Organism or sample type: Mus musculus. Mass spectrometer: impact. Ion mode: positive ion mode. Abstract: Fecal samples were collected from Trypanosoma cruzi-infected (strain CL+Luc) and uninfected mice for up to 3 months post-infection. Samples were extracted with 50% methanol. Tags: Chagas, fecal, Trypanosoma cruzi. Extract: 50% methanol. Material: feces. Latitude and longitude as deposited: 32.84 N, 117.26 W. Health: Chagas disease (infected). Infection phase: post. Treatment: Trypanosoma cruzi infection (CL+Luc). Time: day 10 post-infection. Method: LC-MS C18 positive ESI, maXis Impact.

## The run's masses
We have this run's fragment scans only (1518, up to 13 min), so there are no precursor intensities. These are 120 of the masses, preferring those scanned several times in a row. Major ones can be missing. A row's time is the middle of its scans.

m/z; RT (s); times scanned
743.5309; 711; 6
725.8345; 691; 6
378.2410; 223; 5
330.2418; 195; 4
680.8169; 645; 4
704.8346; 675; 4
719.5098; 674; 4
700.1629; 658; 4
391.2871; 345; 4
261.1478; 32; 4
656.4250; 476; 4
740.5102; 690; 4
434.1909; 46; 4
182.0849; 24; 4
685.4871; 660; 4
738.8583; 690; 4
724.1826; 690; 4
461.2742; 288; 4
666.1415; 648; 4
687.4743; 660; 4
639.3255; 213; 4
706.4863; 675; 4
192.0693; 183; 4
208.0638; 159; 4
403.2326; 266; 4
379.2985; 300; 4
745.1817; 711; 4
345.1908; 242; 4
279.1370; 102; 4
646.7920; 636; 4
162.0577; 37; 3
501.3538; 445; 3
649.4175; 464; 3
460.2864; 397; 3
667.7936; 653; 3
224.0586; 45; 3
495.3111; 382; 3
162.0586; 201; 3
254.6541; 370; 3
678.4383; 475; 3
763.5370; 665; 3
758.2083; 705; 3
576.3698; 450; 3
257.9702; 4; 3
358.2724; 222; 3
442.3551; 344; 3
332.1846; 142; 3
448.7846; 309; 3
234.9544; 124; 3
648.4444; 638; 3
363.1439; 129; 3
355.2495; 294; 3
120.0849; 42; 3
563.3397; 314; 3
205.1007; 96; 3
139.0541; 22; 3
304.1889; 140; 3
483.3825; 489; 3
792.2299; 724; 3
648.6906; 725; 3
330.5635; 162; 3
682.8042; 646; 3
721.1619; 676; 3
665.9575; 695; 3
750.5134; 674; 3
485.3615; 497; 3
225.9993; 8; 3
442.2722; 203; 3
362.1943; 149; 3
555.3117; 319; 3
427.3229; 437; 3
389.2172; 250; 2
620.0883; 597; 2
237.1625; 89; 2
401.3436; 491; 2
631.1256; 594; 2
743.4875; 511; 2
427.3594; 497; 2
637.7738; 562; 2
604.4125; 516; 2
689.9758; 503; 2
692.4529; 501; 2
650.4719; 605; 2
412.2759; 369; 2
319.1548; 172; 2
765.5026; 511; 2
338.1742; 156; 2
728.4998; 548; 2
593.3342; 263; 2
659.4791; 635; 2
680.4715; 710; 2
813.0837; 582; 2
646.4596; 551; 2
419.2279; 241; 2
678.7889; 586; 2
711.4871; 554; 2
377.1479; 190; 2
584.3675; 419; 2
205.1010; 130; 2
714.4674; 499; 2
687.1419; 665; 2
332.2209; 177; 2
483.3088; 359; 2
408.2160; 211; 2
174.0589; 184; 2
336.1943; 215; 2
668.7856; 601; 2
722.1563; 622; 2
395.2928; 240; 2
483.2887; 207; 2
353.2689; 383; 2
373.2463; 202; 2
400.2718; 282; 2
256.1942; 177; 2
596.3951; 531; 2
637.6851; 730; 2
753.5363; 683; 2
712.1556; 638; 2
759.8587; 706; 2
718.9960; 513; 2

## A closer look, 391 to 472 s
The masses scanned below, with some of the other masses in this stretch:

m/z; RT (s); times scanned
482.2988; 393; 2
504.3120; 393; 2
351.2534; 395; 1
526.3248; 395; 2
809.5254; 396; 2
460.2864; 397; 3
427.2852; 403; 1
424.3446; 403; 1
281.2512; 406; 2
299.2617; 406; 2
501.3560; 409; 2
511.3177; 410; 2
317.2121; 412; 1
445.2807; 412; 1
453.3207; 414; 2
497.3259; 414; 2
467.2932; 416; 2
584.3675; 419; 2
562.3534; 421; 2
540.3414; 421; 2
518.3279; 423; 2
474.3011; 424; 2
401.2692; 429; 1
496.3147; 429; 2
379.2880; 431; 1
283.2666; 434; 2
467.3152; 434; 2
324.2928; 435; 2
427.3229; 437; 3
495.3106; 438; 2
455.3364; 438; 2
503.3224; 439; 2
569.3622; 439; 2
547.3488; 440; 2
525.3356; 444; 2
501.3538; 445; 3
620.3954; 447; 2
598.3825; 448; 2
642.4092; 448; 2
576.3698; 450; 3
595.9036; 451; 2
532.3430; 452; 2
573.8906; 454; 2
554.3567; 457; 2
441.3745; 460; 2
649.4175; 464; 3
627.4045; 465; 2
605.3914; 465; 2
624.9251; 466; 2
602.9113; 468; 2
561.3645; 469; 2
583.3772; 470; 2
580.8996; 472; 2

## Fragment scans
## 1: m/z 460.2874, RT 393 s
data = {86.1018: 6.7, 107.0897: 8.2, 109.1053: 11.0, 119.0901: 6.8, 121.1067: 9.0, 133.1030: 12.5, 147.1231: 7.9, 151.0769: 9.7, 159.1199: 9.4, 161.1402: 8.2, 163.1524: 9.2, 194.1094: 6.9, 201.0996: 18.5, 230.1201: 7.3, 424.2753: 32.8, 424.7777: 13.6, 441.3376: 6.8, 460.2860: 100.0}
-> No formula scored well. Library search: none.

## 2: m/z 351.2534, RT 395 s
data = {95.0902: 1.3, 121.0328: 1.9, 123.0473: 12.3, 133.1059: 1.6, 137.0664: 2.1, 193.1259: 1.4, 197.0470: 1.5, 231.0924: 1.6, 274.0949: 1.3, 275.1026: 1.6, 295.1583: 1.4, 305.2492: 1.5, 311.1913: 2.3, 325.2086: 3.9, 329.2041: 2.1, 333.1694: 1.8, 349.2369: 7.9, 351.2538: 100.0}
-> The ion is C19H36NaO4+. Another ion of the same compound would help confirm this.

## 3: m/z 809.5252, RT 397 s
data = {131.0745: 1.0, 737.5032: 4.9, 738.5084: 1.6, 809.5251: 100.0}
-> Tentative composition C39H78NaO15+. Another ion of the same compound would help confirm this.

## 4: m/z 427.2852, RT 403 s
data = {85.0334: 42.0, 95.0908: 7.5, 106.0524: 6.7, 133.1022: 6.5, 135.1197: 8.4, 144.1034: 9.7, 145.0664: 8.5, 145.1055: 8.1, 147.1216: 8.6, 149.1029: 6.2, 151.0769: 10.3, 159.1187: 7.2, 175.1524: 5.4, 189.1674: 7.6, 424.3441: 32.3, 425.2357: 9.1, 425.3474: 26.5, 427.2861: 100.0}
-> The ion is C25H40NaO4+. Another ion of the same compound would help confirm this.

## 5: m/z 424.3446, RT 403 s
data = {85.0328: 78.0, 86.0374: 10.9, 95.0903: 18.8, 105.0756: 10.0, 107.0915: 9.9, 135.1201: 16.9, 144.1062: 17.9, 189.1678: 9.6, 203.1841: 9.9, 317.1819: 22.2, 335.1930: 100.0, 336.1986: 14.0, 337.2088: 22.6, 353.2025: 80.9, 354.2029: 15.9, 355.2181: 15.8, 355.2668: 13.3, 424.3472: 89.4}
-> Tentative composition C25H46NO4+. Some main peaks are unassigned, so the spectrum may be mixed.

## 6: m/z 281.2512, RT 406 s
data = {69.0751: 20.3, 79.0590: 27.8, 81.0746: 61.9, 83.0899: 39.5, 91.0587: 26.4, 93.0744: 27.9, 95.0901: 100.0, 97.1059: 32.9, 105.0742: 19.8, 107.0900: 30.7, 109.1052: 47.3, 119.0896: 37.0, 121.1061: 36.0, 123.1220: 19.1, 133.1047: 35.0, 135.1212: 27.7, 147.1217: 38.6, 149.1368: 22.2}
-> The ion is C18H33O2+. Some main peaks are unassigned, so the spectrum may be mixed.

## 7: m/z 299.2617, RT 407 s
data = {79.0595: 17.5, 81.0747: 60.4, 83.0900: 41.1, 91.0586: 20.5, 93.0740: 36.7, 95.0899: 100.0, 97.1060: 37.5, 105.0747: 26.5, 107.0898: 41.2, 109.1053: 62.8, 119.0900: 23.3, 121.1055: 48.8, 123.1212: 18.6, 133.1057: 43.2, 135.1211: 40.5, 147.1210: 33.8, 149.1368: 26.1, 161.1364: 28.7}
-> Tentative composition C18H35O3+. This scan alone may not settle the call. Some main peaks are unassigned, so the spectrum may be mixed.

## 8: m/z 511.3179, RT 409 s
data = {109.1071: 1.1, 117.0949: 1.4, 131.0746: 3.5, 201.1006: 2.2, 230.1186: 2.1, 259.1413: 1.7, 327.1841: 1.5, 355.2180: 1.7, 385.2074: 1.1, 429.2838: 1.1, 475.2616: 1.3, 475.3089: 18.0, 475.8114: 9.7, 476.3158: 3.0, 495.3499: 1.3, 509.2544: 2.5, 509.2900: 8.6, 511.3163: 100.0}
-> Tentative composition C26H49NaO6P+. Another ion of the same compound would help confirm this.

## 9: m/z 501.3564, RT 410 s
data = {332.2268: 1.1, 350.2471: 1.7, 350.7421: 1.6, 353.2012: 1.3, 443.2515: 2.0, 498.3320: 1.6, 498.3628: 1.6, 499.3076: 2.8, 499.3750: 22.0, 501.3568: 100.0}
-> Tentative composition C29H50NaO5+. Another ion of the same compound would help confirm this.

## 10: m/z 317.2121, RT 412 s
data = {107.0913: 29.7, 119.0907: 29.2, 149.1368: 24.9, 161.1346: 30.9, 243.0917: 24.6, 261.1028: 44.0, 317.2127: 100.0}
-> Tentative composition C20H29O3+. This scan alone may not settle the call. Some main peaks are unassigned, so the spectrum may be mixed.

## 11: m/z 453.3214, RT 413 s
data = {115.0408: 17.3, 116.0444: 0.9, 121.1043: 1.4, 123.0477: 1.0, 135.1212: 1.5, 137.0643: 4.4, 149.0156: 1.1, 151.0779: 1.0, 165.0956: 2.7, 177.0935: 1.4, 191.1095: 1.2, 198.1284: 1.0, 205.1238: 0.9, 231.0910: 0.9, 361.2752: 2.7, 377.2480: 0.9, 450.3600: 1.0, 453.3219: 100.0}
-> C24H46NaO6+; most likely C24H46O6 as [M+Na]+. No structure assigned. This scan alone may not settle the call.
Peaks: m/z 115.0408 C5H7O3+; m/z 177.0935 C11H13O2+; m/z 191.1095 C12H15O2+; m/z 205.1238 C13H17O2+; m/z 453.3219 C24H46NaO6+ (precursor)

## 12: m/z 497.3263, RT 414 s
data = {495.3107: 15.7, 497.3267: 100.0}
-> Tentative composition C29H46NaO5+. This scan alone may not settle the call.

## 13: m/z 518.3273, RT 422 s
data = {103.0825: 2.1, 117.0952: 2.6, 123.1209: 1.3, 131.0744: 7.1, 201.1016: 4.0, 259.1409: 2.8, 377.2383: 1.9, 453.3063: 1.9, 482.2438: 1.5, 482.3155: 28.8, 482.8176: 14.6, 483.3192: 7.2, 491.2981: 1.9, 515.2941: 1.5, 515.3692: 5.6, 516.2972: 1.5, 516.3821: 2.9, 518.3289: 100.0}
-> Tentative composition C26H49NO7P+. This scan alone may not settle the call.

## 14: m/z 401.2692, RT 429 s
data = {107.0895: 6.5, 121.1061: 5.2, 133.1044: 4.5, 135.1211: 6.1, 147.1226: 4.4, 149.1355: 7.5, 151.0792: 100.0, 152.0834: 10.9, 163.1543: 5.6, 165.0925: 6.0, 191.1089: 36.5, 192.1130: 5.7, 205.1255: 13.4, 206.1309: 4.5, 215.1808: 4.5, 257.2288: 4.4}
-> Tentative composition C23H38NaO4+. Another ion of the same compound would help confirm this. Some main peaks are unassigned, so the spectrum may be mixed.

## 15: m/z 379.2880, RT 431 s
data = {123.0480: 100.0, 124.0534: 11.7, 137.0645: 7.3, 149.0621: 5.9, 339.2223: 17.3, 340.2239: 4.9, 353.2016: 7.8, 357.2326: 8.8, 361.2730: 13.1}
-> C23H39O4+; most likely C23H38O4 as [M+H]+. No structure assigned. Some main peaks are unassigned, so the spectrum may be mixed.

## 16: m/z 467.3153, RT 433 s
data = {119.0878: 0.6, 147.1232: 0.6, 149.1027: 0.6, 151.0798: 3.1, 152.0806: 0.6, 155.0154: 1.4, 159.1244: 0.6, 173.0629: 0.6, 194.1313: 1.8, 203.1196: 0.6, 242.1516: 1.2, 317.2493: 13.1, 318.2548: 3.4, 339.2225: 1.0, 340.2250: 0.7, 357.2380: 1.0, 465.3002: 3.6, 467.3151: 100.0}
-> Tentative composition C28H44NaO4+. This scan alone may not settle the call.

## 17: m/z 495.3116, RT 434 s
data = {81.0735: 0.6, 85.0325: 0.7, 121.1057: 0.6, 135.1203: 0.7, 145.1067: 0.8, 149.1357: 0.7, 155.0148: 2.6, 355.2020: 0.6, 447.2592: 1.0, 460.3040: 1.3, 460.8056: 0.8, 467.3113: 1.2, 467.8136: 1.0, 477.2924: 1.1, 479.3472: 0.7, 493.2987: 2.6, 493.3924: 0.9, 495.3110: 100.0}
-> The ion is C24H48O8P+. This scan alone may not settle the call.

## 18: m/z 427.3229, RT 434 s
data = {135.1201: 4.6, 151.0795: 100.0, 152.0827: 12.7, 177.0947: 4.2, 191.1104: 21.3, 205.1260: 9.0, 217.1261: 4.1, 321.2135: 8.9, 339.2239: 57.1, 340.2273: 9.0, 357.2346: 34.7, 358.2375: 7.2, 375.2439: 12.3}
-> C28H43O3+; most likely C28H42O3 as [M+H]+. No structure assigned. Some main peaks are unassigned, so the spectrum may be mixed.

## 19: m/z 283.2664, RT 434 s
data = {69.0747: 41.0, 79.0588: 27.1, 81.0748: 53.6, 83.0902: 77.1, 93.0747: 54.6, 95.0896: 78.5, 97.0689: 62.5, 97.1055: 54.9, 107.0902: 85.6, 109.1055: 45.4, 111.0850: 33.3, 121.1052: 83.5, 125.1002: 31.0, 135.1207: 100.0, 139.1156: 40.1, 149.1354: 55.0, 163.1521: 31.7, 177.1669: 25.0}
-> Tentative composition C18H35O2+. This scan alone may not settle the call. Some main peaks are unassigned, so the spectrum may be mixed.

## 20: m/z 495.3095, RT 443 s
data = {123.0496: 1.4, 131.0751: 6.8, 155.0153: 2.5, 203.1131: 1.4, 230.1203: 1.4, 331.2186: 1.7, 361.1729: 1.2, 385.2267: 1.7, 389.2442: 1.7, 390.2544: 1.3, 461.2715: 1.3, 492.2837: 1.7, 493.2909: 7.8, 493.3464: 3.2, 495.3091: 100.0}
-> Tentative composition C24H48O8P+. This scan alone may not settle the call.

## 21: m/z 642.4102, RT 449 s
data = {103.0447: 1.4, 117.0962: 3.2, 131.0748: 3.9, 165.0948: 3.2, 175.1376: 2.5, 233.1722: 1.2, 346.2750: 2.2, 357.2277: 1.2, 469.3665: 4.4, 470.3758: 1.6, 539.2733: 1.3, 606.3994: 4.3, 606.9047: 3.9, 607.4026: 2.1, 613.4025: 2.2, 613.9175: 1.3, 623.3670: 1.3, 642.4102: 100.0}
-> No formula scored well. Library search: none.

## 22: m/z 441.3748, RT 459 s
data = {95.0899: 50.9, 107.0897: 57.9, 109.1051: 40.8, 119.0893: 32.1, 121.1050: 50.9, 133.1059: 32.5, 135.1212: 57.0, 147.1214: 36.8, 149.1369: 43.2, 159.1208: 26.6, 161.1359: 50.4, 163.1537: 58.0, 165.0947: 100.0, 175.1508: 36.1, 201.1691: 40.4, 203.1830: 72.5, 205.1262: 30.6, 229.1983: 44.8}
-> The ion is C30H49O2+. Some main peaks are unassigned, so the spectrum may be mixed.

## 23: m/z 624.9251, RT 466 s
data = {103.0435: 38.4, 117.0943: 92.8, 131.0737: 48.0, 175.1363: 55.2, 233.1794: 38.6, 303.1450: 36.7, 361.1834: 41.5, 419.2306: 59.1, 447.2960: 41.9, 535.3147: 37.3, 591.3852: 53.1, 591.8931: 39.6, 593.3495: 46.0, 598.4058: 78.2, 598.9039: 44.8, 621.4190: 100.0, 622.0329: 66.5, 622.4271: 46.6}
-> No formula scored well. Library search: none.

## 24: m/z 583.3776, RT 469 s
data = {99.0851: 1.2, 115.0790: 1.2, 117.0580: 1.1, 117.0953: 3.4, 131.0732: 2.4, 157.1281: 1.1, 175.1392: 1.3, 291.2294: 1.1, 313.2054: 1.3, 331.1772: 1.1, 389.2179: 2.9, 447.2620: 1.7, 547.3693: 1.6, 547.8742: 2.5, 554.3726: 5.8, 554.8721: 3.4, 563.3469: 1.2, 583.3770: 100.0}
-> No formula scored well. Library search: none.

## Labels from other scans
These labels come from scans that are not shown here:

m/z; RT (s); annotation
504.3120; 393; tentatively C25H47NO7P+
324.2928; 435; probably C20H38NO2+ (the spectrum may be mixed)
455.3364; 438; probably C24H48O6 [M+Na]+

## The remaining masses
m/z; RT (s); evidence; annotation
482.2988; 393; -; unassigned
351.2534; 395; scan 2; probably C19H36NaO4+
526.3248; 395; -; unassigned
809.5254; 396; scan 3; tentatively C39H78NaO15+
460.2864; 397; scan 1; unassigned
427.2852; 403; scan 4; probably C25H40NaO4+
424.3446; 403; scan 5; tentatively C25H46NO4+ (the spectrum may be mixed)
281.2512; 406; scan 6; probably C18H33O2+ (the spectrum may be mixed)
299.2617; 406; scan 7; tentatively C18H35O3+ (the spectrum may be mixed)
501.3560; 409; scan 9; tentatively C29H50NaO5+
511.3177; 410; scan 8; tentatively C26H49NaO6P+
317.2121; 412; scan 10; tentatively C20H29O3+ (the spectrum may be mixed)
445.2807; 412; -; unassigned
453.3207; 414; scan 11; probably C24H46O6 [M+Na]+
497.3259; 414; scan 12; tentatively C29H46NaO5+
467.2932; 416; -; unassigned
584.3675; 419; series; probably a PEG-type polymer or detergent, one of a series 44.026 Da apart in neutral mass
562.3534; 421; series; probably a PEG-type polymer or detergent, one of a series 44.026 Da apart in neutral mass
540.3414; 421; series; probably a PEG-type polymer or detergent, one of a series 44.026 Da apart in neutral mass
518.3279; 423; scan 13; tentatively C26H49NO7P+, in a PEG-type series, so probably a contaminant
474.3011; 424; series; probably a PEG-type polymer or detergent, one of a series 44.026 Da apart in neutral mass
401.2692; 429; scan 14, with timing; probably [M+Na]+ of the molecule that gives 379.2880 (C23H38O4)
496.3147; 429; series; probably a PEG-type polymer or detergent, one of a series 44.026 Da apart in neutral mass
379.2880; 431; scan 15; probably C23H38O4 [M+H]+ (the spectrum may be mixed)
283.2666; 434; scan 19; tentatively C18H35O2+ (the spectrum may be mixed)
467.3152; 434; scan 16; tentatively C28H44NaO4+
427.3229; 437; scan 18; probably C28H42O3 [M+H]+ (the spectrum may be mixed)
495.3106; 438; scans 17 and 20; probably C24H48O8P+
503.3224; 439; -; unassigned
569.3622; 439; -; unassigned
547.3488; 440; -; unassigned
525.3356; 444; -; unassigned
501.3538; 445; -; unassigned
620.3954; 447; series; probably a PEG-type polymer or detergent, one of a series 44.026 Da apart in neutral mass
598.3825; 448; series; probably a PEG-type polymer or detergent, one of a series 44.026 Da apart in neutral mass
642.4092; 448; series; probably a PEG-type polymer or detergent, one of a series 44.026 Da apart in neutral mass
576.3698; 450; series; probably a PEG-type polymer or detergent, one of a series 44.026 Da apart in neutral mass
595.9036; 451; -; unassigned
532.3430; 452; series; probably a PEG-type polymer or detergent, one of a series 44.026 Da apart in neutral mass
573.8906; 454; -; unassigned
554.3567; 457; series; probably a PEG-type polymer or detergent, one of a series 44.026 Da apart in neutral mass
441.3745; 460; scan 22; probably C30H49O2+ (the spectrum may be mixed)
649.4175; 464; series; probably a PEG-type polymer or detergent, one of a series 44.026 Da apart in neutral mass
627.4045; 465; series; probably a PEG-type polymer or detergent, one of a series 44.026 Da apart in neutral mass
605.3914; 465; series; probably a PEG-type polymer or detergent, one of a series 44.026 Da apart in neutral mass
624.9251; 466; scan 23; unassigned
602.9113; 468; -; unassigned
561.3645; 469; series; probably a PEG-type polymer or detergent, one of a series 44.026 Da apart in neutral mass
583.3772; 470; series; probably a PEG-type polymer or detergent, one of a series 44.026 Da apart in neutral mass
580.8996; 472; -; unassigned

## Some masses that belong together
- At 431 s, 2 masses probably come from one molecule, C23H38O4: 379.2880 [M+H]+ and 401.2692 [M+Na]+.